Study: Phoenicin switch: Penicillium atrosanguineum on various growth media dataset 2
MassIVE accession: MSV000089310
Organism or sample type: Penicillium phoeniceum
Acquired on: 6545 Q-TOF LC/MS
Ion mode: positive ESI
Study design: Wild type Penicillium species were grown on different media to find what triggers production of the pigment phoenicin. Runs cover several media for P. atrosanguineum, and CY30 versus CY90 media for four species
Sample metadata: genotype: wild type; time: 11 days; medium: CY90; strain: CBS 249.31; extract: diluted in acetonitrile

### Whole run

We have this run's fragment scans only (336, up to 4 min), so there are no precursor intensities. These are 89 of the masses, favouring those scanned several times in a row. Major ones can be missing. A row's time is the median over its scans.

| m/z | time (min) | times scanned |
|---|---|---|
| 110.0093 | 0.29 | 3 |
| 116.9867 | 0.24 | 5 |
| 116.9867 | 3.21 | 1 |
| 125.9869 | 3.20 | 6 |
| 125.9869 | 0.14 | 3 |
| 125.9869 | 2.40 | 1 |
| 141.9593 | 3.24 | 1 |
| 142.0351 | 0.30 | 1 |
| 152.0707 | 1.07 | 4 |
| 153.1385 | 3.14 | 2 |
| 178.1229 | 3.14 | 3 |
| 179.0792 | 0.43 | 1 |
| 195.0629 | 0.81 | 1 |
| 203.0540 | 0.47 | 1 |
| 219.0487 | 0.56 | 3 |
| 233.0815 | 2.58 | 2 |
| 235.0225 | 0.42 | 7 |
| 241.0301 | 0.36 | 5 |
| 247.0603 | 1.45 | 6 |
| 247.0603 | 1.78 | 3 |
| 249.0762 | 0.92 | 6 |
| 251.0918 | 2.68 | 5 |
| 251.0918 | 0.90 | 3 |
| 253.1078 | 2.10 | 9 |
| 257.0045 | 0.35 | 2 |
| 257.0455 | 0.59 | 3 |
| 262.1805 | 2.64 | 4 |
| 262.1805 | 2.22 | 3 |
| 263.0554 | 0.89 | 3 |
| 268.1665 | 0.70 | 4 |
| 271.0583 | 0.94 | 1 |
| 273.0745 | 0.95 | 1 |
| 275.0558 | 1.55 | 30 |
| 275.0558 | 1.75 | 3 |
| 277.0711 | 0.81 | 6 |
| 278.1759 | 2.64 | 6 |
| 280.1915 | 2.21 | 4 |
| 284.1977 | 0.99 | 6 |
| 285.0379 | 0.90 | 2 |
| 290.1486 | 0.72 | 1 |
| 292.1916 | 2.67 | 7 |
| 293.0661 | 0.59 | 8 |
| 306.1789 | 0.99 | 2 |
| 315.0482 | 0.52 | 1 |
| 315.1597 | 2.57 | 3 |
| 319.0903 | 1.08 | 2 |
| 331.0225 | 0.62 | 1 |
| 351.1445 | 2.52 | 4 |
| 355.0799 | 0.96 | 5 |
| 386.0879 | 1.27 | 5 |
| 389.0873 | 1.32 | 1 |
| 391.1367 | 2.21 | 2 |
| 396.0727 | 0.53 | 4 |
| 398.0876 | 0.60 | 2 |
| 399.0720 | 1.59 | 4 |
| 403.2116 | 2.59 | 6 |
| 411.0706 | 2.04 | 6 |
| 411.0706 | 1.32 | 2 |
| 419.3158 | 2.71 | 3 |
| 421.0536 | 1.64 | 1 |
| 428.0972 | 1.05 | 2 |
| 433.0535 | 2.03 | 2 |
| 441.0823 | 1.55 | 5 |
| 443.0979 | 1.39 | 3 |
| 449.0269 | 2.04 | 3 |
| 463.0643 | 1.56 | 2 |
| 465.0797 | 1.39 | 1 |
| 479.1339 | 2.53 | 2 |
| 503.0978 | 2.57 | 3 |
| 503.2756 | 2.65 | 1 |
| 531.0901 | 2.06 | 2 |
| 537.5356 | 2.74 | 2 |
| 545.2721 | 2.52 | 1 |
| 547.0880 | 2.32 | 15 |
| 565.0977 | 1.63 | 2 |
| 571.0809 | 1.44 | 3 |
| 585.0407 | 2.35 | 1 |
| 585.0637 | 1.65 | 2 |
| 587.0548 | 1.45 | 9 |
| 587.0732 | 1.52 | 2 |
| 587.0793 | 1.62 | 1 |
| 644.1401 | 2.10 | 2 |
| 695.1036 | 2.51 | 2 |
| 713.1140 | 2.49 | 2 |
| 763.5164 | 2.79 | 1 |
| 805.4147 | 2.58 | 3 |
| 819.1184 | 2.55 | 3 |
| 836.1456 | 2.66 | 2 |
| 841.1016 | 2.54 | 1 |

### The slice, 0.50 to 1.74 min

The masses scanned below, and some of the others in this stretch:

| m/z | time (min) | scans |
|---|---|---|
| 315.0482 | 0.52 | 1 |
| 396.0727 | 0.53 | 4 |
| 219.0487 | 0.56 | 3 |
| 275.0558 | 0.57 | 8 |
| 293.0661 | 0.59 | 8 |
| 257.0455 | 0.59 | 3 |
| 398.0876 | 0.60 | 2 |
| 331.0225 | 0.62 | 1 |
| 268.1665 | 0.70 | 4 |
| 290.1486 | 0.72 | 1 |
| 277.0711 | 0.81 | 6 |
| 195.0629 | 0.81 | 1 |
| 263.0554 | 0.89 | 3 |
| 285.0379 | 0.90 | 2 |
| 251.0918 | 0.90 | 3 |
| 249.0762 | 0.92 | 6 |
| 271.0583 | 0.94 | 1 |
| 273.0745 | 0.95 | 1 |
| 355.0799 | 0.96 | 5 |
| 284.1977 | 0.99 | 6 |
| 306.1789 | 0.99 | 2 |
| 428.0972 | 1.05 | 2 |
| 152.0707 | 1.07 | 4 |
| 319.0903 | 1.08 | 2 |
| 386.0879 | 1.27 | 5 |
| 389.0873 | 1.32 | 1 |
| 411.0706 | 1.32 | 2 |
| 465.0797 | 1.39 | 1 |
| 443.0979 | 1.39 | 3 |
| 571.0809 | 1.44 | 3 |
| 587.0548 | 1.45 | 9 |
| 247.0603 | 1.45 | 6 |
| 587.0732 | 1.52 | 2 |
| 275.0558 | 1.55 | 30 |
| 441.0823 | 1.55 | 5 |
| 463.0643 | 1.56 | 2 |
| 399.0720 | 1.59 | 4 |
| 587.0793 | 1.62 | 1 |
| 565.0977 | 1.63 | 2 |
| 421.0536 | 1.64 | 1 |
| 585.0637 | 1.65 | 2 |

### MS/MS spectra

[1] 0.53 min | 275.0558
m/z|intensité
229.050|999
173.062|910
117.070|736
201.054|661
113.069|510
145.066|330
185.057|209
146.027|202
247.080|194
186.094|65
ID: Tentative composition C14H11O6+.

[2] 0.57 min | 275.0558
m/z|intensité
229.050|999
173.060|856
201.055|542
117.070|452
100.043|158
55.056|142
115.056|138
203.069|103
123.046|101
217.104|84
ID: Tentative composition C14H11O6+.
Peak assignments: 115.056 C9H7+ (loss of C5H4O6); 123.046 C7H7O2+ (loss of C7H4O4); 173.060 C11H9O2+ (loss of C3H2O4); 201.055 C12H9O3+ (loss of C2H2O3); 203.069 C12H11O3+ (loss of C2O3); 229.050 C13H9O4+ (loss of CH2O2)

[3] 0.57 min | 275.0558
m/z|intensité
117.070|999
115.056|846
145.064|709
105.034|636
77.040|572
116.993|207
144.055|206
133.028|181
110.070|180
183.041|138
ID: Tentative composition C14H11O6+. A better scan would help confirm this.
Peak assignments: 77.040 C6H5+ (loss of C8H6O6); 105.034 C7H5O+ (loss of C7H6O5); 115.056 C9H7+ (loss of C5H4O6); 133.028 C8H5O2+ (loss of C6H6O4); 145.064 C10H9O+ (loss of C4H2O5)

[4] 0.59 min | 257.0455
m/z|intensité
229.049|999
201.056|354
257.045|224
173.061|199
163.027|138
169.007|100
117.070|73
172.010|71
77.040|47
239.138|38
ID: Tentative composition C14H9O5+.
Peak assignments: 77.040 C6H5+ (loss of C8H4O5); 173.061 C11H9O2+ (loss of C3O3); 201.056 C12H9O3+ (loss of C2O2); 229.049 C13H9O4+ (loss of CO); 257.045 precursor

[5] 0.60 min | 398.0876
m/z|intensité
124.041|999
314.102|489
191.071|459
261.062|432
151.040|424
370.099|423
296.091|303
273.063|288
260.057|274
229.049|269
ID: Formula candidates: C18H18FKN3O4+ 0.42.

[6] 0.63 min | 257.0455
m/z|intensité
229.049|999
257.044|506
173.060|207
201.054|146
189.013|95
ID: Tentative composition C14H9O5+.
Peak assignments: 173.060 C11H9O2+ (loss of C3O3); 201.054 C12H9O3+ (loss of C2O2); 229.049 C13H9O4+ (loss of CO); 257.044 precursor

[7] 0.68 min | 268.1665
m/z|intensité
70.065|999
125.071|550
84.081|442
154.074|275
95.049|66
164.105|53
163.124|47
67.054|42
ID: C13H22N3O3+; most likely C13H21N3O3 as [M+H]+. No structure assigned. Likely class: Carboxylic acids and derivatives. A better scan would help confirm this.
Possible structures for C13H21N3O3 [M+H]+ (probability): CC(=O)NCCCCC1NC(=O)C2CCCN2C1=O (in silico) 18%; not listed 82%
Peak assignments: 67.054 C5H7+; 70.065 C4H8N+ (loss of C9H14N2O3); 84.081 C5H10N+ (loss of C8H12N2O3); 95.049 C6H7O+ (loss of C7H15N3O2); 125.071 C6H9N2O+ (loss of C7H13NO2); 163.124 C10H15N2+ (loss of C3H7NO3); 164.105 C10H14NO+ (loss of C3H8N2O2)

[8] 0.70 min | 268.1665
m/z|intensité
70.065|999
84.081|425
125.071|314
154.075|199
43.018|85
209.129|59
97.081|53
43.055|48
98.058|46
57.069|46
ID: C13H22N3O3+; most likely C13H21N3O3 as [M+H]+. No structure assigned. A better scan would help confirm this.
Possible structures for C13H21N3O3 [M+H]+ (probability): CC(=O)NCCCCC1NC(=O)C2CCCN2C1=O (in silico) 18%; not listed 82%
Peak assignments: 43.018 C2H3O+; 43.055 C3H7+; 57.069 C4H9+; 70.065 C4H8N+ (loss of C9H14N2O3); 84.081 C5H10N+ (loss of C8H12N2O3); 98.058 C5H8NO+ (loss of C8H14N2O2); 125.071 C6H9N2O+ (loss of C7H13NO2); 209.129 C11H17N2O2+ (loss of C2H5NO)

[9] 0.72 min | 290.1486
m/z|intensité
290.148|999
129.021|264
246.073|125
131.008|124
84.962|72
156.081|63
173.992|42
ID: Elutes with scan 7, and together they fit one molecule, C13H21N3O3, as [M+H]+ there and [M+Na]+ here. So this ion is probably C13H21N3NaO3+.
Peak assignments: 156.081 C11H10N+; 290.148 precursor

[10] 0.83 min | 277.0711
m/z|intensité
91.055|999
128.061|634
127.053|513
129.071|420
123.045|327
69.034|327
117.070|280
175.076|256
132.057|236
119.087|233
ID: C14H13O6+; most likely C14H12O6 as [M+H]+. No structure assigned.
Peak assignments: 69.034 C4H5O+; 91.055 C7H7+ (loss of C7H6O6); 117.070 C9H9+ (loss of C5H4O6); 123.045 C7H7O2+ (loss of C7H6O4); 127.053 C10H7+ (loss of C4H6O6); 129.071 C10H9+ (loss of C4H4O6); 175.076 C11H11O2+ (loss of C3H2O4)

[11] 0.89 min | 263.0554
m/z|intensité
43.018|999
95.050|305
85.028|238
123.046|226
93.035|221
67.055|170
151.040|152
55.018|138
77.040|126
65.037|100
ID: C13H11O6+; most likely C13H10O6 as [M+H]+. No structure assigned.
Possible structures for C13H10O6 [M+H]+ (probability): CC1=CC(=O)C(=Cc2c(O)cc(C)oc2=O)C(=O)O1 30%; not listed 70%
Peak assignments: 43.018 C2H3O+; 55.018 C3H3O+; 65.037 C5H5+ (loss of C8H6O6); 67.055 C5H7+ (loss of C8H4O6); 77.040 C6H5+ (loss of C7H6O6); 85.028 C4H5O2+ (loss of C9H6O4); 93.035 C6H5O+ (loss of C7H6O5); 95.050 C6H7O+ (loss of C7H4O5); 123.046 C7H7O2+ (loss of C6H4O4); 151.040 C8H7O3+ (loss of C5H4O3)

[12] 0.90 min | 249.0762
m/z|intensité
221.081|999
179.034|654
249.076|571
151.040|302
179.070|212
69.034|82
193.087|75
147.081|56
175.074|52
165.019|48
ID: Tentative composition C13H13O5+. A better scan would help confirm this.
Peak assignments: 69.034 C4H5O+ (loss of C9H8O4); 147.081 C10H11O+ (loss of C3H2O4); 151.040 C8H7O3+ (loss of C5H6O2); 165.019 C8H5O4+ (loss of C5H8O); 175.074 C11H11O2+ (loss of C2H2O3); 179.034 C9H7O4+ (loss of C4H6O); 179.070 C10H11O3+ (loss of C3H2O2); 193.087 C11H13O3+ (loss of C2O2); 221.081 C12H13O4+ (loss of CO); 249.076 precursor

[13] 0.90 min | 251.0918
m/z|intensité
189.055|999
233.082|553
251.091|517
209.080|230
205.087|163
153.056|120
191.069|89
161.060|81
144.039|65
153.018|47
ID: Likely Citrinin, CC1=C2C(=COC(C)C2C)C(=O)C(C(=O)O)=C1O (C13H14O5, [M+H]+).
Possible structures for C13H14O5 [M+H]+ (probability): Citrinin, CC1=C2C(=COC(C)C2C)C(=O)C(C(=O)O)=C1O 88%; not listed 12%
Peak assignments: 153.018 C7H5O4+ (loss of C6H10O); 161.060 C10H9O2+ (loss of C3H6O3); 189.055 C11H9O3+ (loss of C2H6O2); 191.069 C11H11O3+ (loss of C2H4O2); 205.087 C12H13O3+ (loss of CH2O2); 209.080 C11H13O4+ (loss of C2H2O); 233.082 C13H13O4+ (loss of H2O); 251.091 precursor

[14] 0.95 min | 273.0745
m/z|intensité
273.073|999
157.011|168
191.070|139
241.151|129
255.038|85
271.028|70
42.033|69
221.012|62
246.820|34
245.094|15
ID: Elutes with scan 13, and together they fit one molecule, C13H14O5, as [M+H]+ there and [M+Na]+ here. So this ion is probably C13H14NaO5+.

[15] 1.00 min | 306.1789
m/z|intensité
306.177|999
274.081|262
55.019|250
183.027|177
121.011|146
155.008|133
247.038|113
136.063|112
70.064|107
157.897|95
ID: Tentative composition C14H25N3NaO3+. Another ion of the same compound would help confirm this.

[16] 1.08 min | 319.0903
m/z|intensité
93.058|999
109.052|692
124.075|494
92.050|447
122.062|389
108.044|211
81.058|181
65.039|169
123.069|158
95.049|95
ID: Fragments with one fitting formula: 65.039 C5H5+.

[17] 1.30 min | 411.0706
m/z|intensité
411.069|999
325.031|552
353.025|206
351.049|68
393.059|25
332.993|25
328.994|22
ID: C19H16NaO9+; most likely C19H16O9 as [M+Na]+. No structure assigned. Another ion of the same compound would help confirm this.
Peak assignments: 393.059 C19H14NaO8+ (loss of H2O); 411.069 precursor

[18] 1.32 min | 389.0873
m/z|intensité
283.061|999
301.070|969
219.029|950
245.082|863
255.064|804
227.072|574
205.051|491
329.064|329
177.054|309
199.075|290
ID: Appears at about the same time as scan 17, and the two masses fit one molecule, C19H16O9, as [M+Na]+ there and [M+H]+ here. So this ion is probably C19H17O9+.
Peak assignments: 177.054 C10H9O3+; 199.075 C13H11O2+ (loss of C6H6O7); 205.051 C11H9O4+ (loss of C8H8O5); 219.029 C11H7O5+ (loss of C8H10O4); 227.072 C14H11O3+ (loss of C5H6O6); 245.082 C14H13O4+ (loss of C5H4O5); 255.064 C15H11O4+ (loss of C4H6O5); 283.061 C16H11O5+ (loss of C3H6O4); 301.070 C16H13O6+ (loss of C3H4O3); 329.064 C17H13O7+ (loss of C2H4O2)

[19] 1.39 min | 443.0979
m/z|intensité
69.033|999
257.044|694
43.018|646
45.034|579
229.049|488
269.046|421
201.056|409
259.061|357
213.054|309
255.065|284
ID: C22H19O10+; most likely C22H18O10 as [M+H]+. No structure assigned. A better scan would help confirm this.
Peak assignments: 43.018 C2H3O+; 45.034 C2H5O+; 69.033 C4H5O+; 201.056 C12H9O3+; 213.054 C13H9O3+; 229.049 C13H9O4+; 255.065 C15H11O4+ (loss of C7H8O6); 257.044 C14H9O5+ (loss of C8H10O5); 259.061 C14H11O5+ (loss of C8H8O5); 269.046 C15H9O5+ (loss of C7H10O5)

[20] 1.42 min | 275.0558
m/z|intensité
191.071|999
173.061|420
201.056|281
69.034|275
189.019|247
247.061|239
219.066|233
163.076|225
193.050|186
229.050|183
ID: Reads as metal adduct ion.

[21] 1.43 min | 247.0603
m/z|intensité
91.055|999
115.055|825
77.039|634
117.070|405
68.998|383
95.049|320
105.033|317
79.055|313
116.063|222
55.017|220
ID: C13H11O5+; most likely C13H10O5 as [M+H]+. No structure assigned.
Possible structures for C13H10O5 [M+H]+ (probability): 7,8-dihydroxy-3,9-dimethylpyrano[4,3-b][1]benzofuran-1-one, Cc1cc2oc3cc(O)c(O)c(C)c3c2c(=O)o1 9%; 6,7-dihydroxy-3,8-dimethylpyrano[4,3-b][1]benzofuran-1-one, Cc1cc2oc3c(O)c(O)c(C)cc3c2c(=O)o1 5%; Citromycin, Cc1cc(=O)c2c(o1)-c1cc(O)c(O)cc1OC2 3%; not listed 83%
Peak assignments: 55.017 C3H3O+ (loss of C10H8O4); 68.998 C3HO2+ (loss of C10H10O3); 77.039 C6H5+ (loss of C7H6O5); 79.055 C6H7+ (loss of C7H4O5); 91.055 C7H7+ (loss of C6H4O5); 95.049 C6H7O+ (loss of C7H4O4); 105.033 C7H5O+ (loss of C6H6O4); 115.055 C9H7+ (loss of C4H4O5); 117.070 C9H9+ (loss of C4H2O5)

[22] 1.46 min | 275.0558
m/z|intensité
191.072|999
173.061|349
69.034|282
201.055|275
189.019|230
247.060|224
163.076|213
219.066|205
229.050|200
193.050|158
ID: Reads as metal adduct ion.

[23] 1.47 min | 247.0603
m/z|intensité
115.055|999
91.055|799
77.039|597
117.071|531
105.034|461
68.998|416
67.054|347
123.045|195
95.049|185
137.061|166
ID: C13H11O5+; most likely C13H10O5 as [M+H]+. No structure assigned.
Possible structures for C13H10O5 [M+H]+ (probability): 7,8-dihydroxy-3,9-dimethylpyrano[4,3-b][1]benzofuran-1-one, Cc1cc2oc3cc(O)c(O)c(C)c3c2c(=O)o1 9%; 6,7-dihydroxy-3,8-dimethylpyrano[4,3-b][1]benzofuran-1-one, Cc1cc2oc3c(O)c(O)c(C)cc3c2c(=O)o1 5%; Citromycin, Cc1cc(=O)c2c(o1)-c1cc(O)c(O)cc1OC2 3%; not listed 83%
Peak assignments: 67.054 C5H7+ (loss of C8H4O5); 68.998 C3HO2+ (loss of C10H10O3); 77.039 C6H5+ (loss of C7H6O5); 91.055 C7H7+ (loss of C6H4O5); 95.049 C6H7O+ (loss of C7H4O4); 105.034 C7H5O+ (loss of C6H6O4); 115.055 C9H7+ (loss of C4H4O5); 117.071 C9H9+ (loss of C4H2O5); 123.045 C7H7O2+ (loss of C6H4O3)

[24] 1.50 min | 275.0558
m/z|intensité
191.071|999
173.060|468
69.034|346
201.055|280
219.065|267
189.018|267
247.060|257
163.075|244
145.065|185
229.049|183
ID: Reads as metal adduct ion.

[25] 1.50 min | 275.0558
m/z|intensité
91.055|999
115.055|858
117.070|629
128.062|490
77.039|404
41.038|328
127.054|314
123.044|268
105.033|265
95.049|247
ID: Tentative composition C14H11O6+.
Peak assignments: 41.038 C3H5+; 77.039 C6H5+ (loss of C8H6O6); 91.055 C7H7+ (loss of C7H4O6); 95.049 C6H7O+ (loss of C8H4O5); 105.033 C7H5O+ (loss of C7H6O5); 115.055 C9H7+ (loss of C5H4O6); 123.044 C7H7O2+ (loss of C7H4O4); 127.054 C10H7+ (loss of C4H4O6)

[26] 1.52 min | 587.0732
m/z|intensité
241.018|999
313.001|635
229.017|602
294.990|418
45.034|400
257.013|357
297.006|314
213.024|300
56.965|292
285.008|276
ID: Fragments with one fitting formula: 45.034 C2H5O+.

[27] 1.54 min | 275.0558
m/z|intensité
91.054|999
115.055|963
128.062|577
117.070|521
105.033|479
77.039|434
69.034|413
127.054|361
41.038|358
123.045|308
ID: Tentative composition C14H11O6+.
Peak assignments: 41.038 C3H5+; 69.034 C4H5O+; 77.039 C6H5+ (loss of C8H6O6); 91.054 C7H7+ (loss of C7H4O6); 105.033 C7H5O+ (loss of C7H6O5); 115.055 C9H7+ (loss of C5H4O6); 123.045 C7H7O2+ (loss of C7H4O4); 127.054 C10H7+ (loss of C4H4O6)

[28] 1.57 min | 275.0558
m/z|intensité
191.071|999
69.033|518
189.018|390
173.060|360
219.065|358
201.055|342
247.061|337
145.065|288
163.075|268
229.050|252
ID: Reads as metal adduct ion.

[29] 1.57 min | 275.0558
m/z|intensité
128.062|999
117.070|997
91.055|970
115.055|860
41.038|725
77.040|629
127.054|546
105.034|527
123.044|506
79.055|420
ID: Tentative composition C14H11O6+.
Peak assignments: 41.038 C3H5+; 77.040 C6H5+ (loss of C8H6O6); 79.055 C6H7+ (loss of C8H4O6); 91.055 C7H7+ (loss of C7H4O6); 105.034 C7H5O+ (loss of C7H6O5); 115.055 C9H7+ (loss of C5H4O6); 123.044 C7H7O2+ (loss of C7H4O4); 127.054 C10H7+ (loss of C4H4O6)

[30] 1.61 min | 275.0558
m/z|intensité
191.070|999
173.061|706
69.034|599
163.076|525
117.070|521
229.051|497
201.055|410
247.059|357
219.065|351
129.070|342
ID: Reads as metal adduct ion.

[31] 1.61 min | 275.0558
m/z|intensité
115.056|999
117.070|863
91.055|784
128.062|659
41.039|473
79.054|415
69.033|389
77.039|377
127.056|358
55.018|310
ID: Tentative composition C14H11O6+.
Peak assignments: 41.039 C3H5+; 55.018 C3H3O+; 69.033 C4H5O+; 77.039 C6H5+ (loss of C8H6O6); 79.054 C6H7+ (loss of C8H4O6); 91.055 C7H7+ (loss of C7H4O6); 115.056 C9H7+ (loss of C5H4O6)

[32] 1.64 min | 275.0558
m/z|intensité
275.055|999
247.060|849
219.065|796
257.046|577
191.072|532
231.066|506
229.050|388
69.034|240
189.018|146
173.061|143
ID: C14H11O6+; most likely C14H10O6 as [M+H]+. No structure assigned.
Possible structures for C14H10O6 [M+H]+ (probability): 3,4,8,9-tetrahydroxy-1-methylbenzo[c]chromen-6-one, Cc1cc(O)c(O)c2oc(=O)c3cc(O)c(O)cc3c12 6%; 3,4,9,10-tetrahydroxy-8-methylbenzo[c]chromen-6-one, Cc1cc2c(=O)oc3c(O)c(O)ccc3c2c(O)c1O 4%; 1,2,3-trihydroxy-6-methoxyxanthen-9-one, COc1ccc2c(=O)c3c(O)c(O)c(O)cc3oc2c1 4%; not listed 86%
Peak assignments: 69.034 C4H5O+; 173.061 C11H9O2+ (loss of C3H2O4); 191.072 C11H11O3+ (loss of C3O3); 219.065 C12H11O4+ (loss of C2O2); 229.050 C13H9O4+ (loss of CH2O2); 231.066 C13H11O4+ (loss of CO2); 247.060 C13H11O5+ (loss of CO); 257.046 C14H9O5+ (loss of H2O); 275.055 precursor

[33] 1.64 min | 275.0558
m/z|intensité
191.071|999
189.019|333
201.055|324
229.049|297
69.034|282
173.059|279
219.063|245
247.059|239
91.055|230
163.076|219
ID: Reads as metal adduct ion.

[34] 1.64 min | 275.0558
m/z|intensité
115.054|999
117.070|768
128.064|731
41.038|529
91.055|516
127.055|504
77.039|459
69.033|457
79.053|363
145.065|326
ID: Tentative composition C14H11O6+.
Peak assignments: 41.038 C3H5+; 69.033 C4H5O+; 77.039 C6H5+ (loss of C8H6O6); 79.053 C6H7+ (loss of C8H4O6); 91.055 C7H7+ (loss of C7H4O6); 115.054 C9H7+ (loss of C5H4O6); 127.055 C10H7+ (loss of C4H4O6); 145.065 C10H9O+ (loss of C4H2O5)

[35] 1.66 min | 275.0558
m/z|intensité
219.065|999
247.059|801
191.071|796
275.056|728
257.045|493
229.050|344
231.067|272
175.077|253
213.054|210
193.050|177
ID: C14H11O6+; most likely C14H10O6 as [M+H]+. No structure assigned.
Possible structures for C14H10O6 [M+H]+ (probability): 3,4,8,9-tetrahydroxy-1-methylbenzo[c]chromen-6-one, Cc1cc(O)c(O)c2oc(=O)c3cc(O)c(O)cc3c12 6%; 3,4,9,10-tetrahydroxy-8-methylbenzo[c]chromen-6-one, Cc1cc2c(=O)oc3c(O)c(O)ccc3c2c(O)c1O 4%; 1,2,3-trihydroxy-6-methoxyxanthen-9-one, COc1ccc2c(=O)c3c(O)c(O)c(O)cc3oc2c1 4%; not listed 86%
Peak assignments: 191.071 C11H11O3+ (loss of C3O3); 193.050 C10H9O4+ (loss of C4H2O2); 213.054 C13H9O3+ (loss of CH2O3); 219.065 C12H11O4+ (loss of C2O2); 229.050 C13H9O4+ (loss of CH2O2); 231.067 C13H11O4+ (loss of CO2); 247.059 C13H11O5+ (loss of CO); 257.045 C14H9O5+ (loss of H2O); 275.056 precursor

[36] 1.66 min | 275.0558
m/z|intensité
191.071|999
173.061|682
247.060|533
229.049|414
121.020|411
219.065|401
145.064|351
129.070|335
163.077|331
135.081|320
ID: Reads as metal adduct ion.

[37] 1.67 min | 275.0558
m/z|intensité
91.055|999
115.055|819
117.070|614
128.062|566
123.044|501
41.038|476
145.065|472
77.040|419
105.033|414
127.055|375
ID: Tentative composition C14H11O6+.
Peak assignments: 41.038 C3H5+; 77.040 C6H5+ (loss of C8H6O6); 91.055 C7H7+ (loss of C7H4O6); 105.033 C7H5O+ (loss of C7H6O5); 115.055 C9H7+ (loss of C5H4O6); 123.044 C7H7O2+ (loss of C7H4O4); 127.055 C10H7+ (loss of C4H4O6); 145.065 C10H9O+ (loss of C4H2O5)

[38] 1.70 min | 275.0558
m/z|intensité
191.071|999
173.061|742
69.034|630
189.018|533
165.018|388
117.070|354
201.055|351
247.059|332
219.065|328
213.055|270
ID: Reads as metal adduct ion.

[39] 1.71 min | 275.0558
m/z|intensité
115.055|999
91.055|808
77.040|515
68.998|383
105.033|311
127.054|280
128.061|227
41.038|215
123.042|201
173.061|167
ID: Tentative composition C14H11O6+. A better scan would help confirm this.
Peak assignments: 41.038 C3H5+; 68.998 C3HO2+; 77.040 C6H5+ (loss of C8H6O6); 91.055 C7H7+ (loss of C7H4O6); 105.033 C7H5O+ (loss of C7H6O5); 115.055 C9H7+ (loss of C5H4O6); 123.042 C7H7O2+ (loss of C7H4O4); 127.054 C10H7+ (loss of C4H4O6)

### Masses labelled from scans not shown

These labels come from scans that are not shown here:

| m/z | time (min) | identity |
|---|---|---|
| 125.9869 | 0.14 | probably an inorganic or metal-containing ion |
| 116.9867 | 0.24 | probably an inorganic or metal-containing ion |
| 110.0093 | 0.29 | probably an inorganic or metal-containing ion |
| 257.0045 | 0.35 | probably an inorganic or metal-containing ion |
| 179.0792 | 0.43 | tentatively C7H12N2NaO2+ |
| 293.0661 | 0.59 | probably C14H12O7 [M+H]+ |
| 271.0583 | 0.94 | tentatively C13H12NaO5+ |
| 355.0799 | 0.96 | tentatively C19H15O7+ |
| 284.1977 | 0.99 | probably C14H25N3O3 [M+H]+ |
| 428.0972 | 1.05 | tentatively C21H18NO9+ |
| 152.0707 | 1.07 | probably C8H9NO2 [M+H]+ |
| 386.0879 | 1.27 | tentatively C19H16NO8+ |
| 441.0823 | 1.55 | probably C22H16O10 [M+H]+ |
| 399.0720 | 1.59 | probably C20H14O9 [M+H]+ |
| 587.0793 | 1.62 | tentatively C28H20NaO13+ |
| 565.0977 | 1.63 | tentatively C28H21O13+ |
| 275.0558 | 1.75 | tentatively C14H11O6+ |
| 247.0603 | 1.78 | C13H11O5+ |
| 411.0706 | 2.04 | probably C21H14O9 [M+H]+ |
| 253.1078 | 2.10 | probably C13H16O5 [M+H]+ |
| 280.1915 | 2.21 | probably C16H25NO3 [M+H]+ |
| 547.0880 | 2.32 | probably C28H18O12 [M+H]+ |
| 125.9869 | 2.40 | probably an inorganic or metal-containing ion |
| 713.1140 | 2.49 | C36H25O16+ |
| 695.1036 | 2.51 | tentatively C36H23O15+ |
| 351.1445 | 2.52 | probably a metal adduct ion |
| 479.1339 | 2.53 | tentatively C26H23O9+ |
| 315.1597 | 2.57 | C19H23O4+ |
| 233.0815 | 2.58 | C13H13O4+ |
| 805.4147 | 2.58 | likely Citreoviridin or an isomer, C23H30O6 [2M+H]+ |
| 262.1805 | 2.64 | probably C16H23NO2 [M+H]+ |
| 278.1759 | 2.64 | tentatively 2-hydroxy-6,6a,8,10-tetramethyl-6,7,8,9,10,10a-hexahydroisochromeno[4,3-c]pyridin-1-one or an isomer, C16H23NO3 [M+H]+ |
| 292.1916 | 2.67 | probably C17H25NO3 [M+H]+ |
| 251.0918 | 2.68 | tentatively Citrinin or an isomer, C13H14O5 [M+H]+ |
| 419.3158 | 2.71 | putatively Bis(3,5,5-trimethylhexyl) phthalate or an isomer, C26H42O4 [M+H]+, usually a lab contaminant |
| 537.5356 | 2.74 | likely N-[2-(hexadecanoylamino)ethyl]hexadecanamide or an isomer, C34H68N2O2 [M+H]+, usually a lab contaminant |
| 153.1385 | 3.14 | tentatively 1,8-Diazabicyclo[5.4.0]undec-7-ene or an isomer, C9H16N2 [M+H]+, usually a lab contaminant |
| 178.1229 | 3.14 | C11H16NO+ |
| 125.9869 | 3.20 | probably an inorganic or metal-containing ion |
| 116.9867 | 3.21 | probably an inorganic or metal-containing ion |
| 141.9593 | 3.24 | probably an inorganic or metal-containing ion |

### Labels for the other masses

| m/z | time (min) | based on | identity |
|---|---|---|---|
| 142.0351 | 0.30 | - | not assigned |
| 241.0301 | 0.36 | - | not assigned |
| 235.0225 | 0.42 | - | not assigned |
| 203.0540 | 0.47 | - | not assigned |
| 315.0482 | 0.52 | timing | probably [M+Na]+ of the molecule that gives 293.0661 (C14H12O7) |
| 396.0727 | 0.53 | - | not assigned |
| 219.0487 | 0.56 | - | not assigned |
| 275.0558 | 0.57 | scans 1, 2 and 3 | tentatively C14H11O6+ |
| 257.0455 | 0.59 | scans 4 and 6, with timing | probably [M+H-2H2O]+ of the molecule that gives 293.0661 (C14H12O7) |
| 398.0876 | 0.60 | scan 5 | not assigned |
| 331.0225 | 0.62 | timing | probably [M+K]+ of the molecule that gives 293.0661 (C14H12O7) |
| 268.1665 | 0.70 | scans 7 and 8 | probably C13H21N3O3 [M+H]+ |
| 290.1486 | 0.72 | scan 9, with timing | probably [M+Na]+ of the molecule that gives 268.1665 (C13H21N3O3) |
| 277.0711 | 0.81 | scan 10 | probably C14H12O6 [M+H]+ |
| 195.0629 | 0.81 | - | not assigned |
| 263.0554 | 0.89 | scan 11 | probably C13H10O6 [M+H]+ |
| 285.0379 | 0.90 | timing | probably [M+Na]+ of the molecule that gives 263.0554 (C13H10O6) |
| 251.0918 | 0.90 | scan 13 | likely Citrinin, C13H14O5 [M+H]+ |
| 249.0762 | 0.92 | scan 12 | tentatively C13H13O5+ |
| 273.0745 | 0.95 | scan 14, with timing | probably [M+Na]+ of the molecule that gives 251.0918 (likely Citrinin) |
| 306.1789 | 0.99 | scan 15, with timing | probably [M+Na]+ of the molecule that gives 284.1977 (C14H25N3O3) |
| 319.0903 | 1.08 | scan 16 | not assigned |
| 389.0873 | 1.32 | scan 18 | probably C19H16O9 [M+H]+ |
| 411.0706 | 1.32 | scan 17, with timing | probably [M+Na]+ of the molecule that gives 389.0873 (C19H16O9) |
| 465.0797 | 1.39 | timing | probably [M+Na]+ of the molecule that gives 443.0979 (C22H18O10) |
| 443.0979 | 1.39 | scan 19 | probably C22H18O10 [M+H]+ |
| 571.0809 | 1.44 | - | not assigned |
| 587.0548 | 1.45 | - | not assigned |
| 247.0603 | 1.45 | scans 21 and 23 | probably C13H10O5 [M+H]+ |
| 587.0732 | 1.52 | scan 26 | not assigned |
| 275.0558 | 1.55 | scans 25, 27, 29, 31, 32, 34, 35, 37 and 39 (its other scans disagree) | probably C14H10O6 [M+H]+ |
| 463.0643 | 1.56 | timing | probably [M+Na]+ of the molecule that gives 441.0823 (C22H16O10) |
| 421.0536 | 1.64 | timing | probably [M+Na]+ of the molecule that gives 399.0720 (C20H14O9) |
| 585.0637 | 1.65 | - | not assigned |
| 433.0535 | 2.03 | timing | probably [M+Na]+ of the molecule that gives 411.0706 (C21H14O9) |
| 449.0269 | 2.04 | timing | probably [M+K]+ of the molecule that gives 411.0706 (C21H14O9) |
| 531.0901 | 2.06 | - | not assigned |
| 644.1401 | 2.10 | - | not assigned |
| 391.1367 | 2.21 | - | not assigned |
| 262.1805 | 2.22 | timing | probably [M+H-H2O]+ of the molecule that gives 280.1915 (C16H25NO3) |
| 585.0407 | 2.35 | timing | probably [M+K]+ of the molecule that gives 547.0880 (C28H18O12) |
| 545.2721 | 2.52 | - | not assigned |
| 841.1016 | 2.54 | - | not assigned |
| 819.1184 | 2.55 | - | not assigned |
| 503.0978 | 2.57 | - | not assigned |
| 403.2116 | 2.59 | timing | probably [M+H]+ of the molecule that gives 805.4147 (likely Citreoviridin or an isomer) |
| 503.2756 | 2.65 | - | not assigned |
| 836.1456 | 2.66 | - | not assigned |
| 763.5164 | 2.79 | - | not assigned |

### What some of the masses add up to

- At 0.59 min, 4 masses probably come from one molecule, C14H12O7: 293.0661 [M+H]+, 315.0482 [M+Na]+, 331.0225 [M+K]+ and 257.0455 [M+H-2H2O]+.
- At 0.70 min, 2 masses probably come from one molecule, C13H21N3O3: 268.1665 [M+H]+ and 290.1486 [M+Na]+.
- At 0.89 min, 2 masses probably come from one molecule, C13H10O6: 263.0554 [M+H]+ and 285.0379 [M+Na]+.
- At 0.90 min, 2 masses probably come from one molecule, likely Citrinin (C13H14O5): 251.0918 [M+H]+ and 273.0745 [M+Na]+.
- At 0.99 min, 2 masses probably come from one molecule, C14H25N3O3: 284.1977 [M+H]+ and 306.1789 [M+Na]+.
- At 1.32 min, 2 masses probably come from one molecule, C19H16O9: 389.0873 [M+H]+ and 411.0706 [M+Na]+.
- At 1.39 min, 2 masses probably come from one molecule, C22H18O10: 443.0979 [M+H]+ and 465.0797 [M+Na]+.
- At 1.55 min, 2 masses probably come from one molecule, C22H16O10: 441.0823 [M+H]+ and 463.0643 [M+Na]+.
- At 1.59 min, 2 masses probably come from one molecule, C20H14O9: 399.0720 [M+H]+ and 421.0536 [M+Na]+.
- At 2.04 min, 3 masses probably come from one molecule, C21H14O9: 411.0706 [M+H]+, 433.0535 [M+Na]+ and 449.0269 [M+K]+.
- At 2.21 min, 2 masses probably come from one molecule, C16H25NO3: 280.1915 [M+H]+ and 262.1805 [M+H-H2O]+.
- At 2.32 min, 2 masses probably come from one molecule, C28H18O12: 547.0880 [M+H]+ and 585.0407 [M+K]+.
- At 2.58 min, 2 masses probably come from one molecule, likely Citreoviridin or an isomer (C23H30O6): 805.4147 [2M+H]+ and 403.2116 [M+H]+.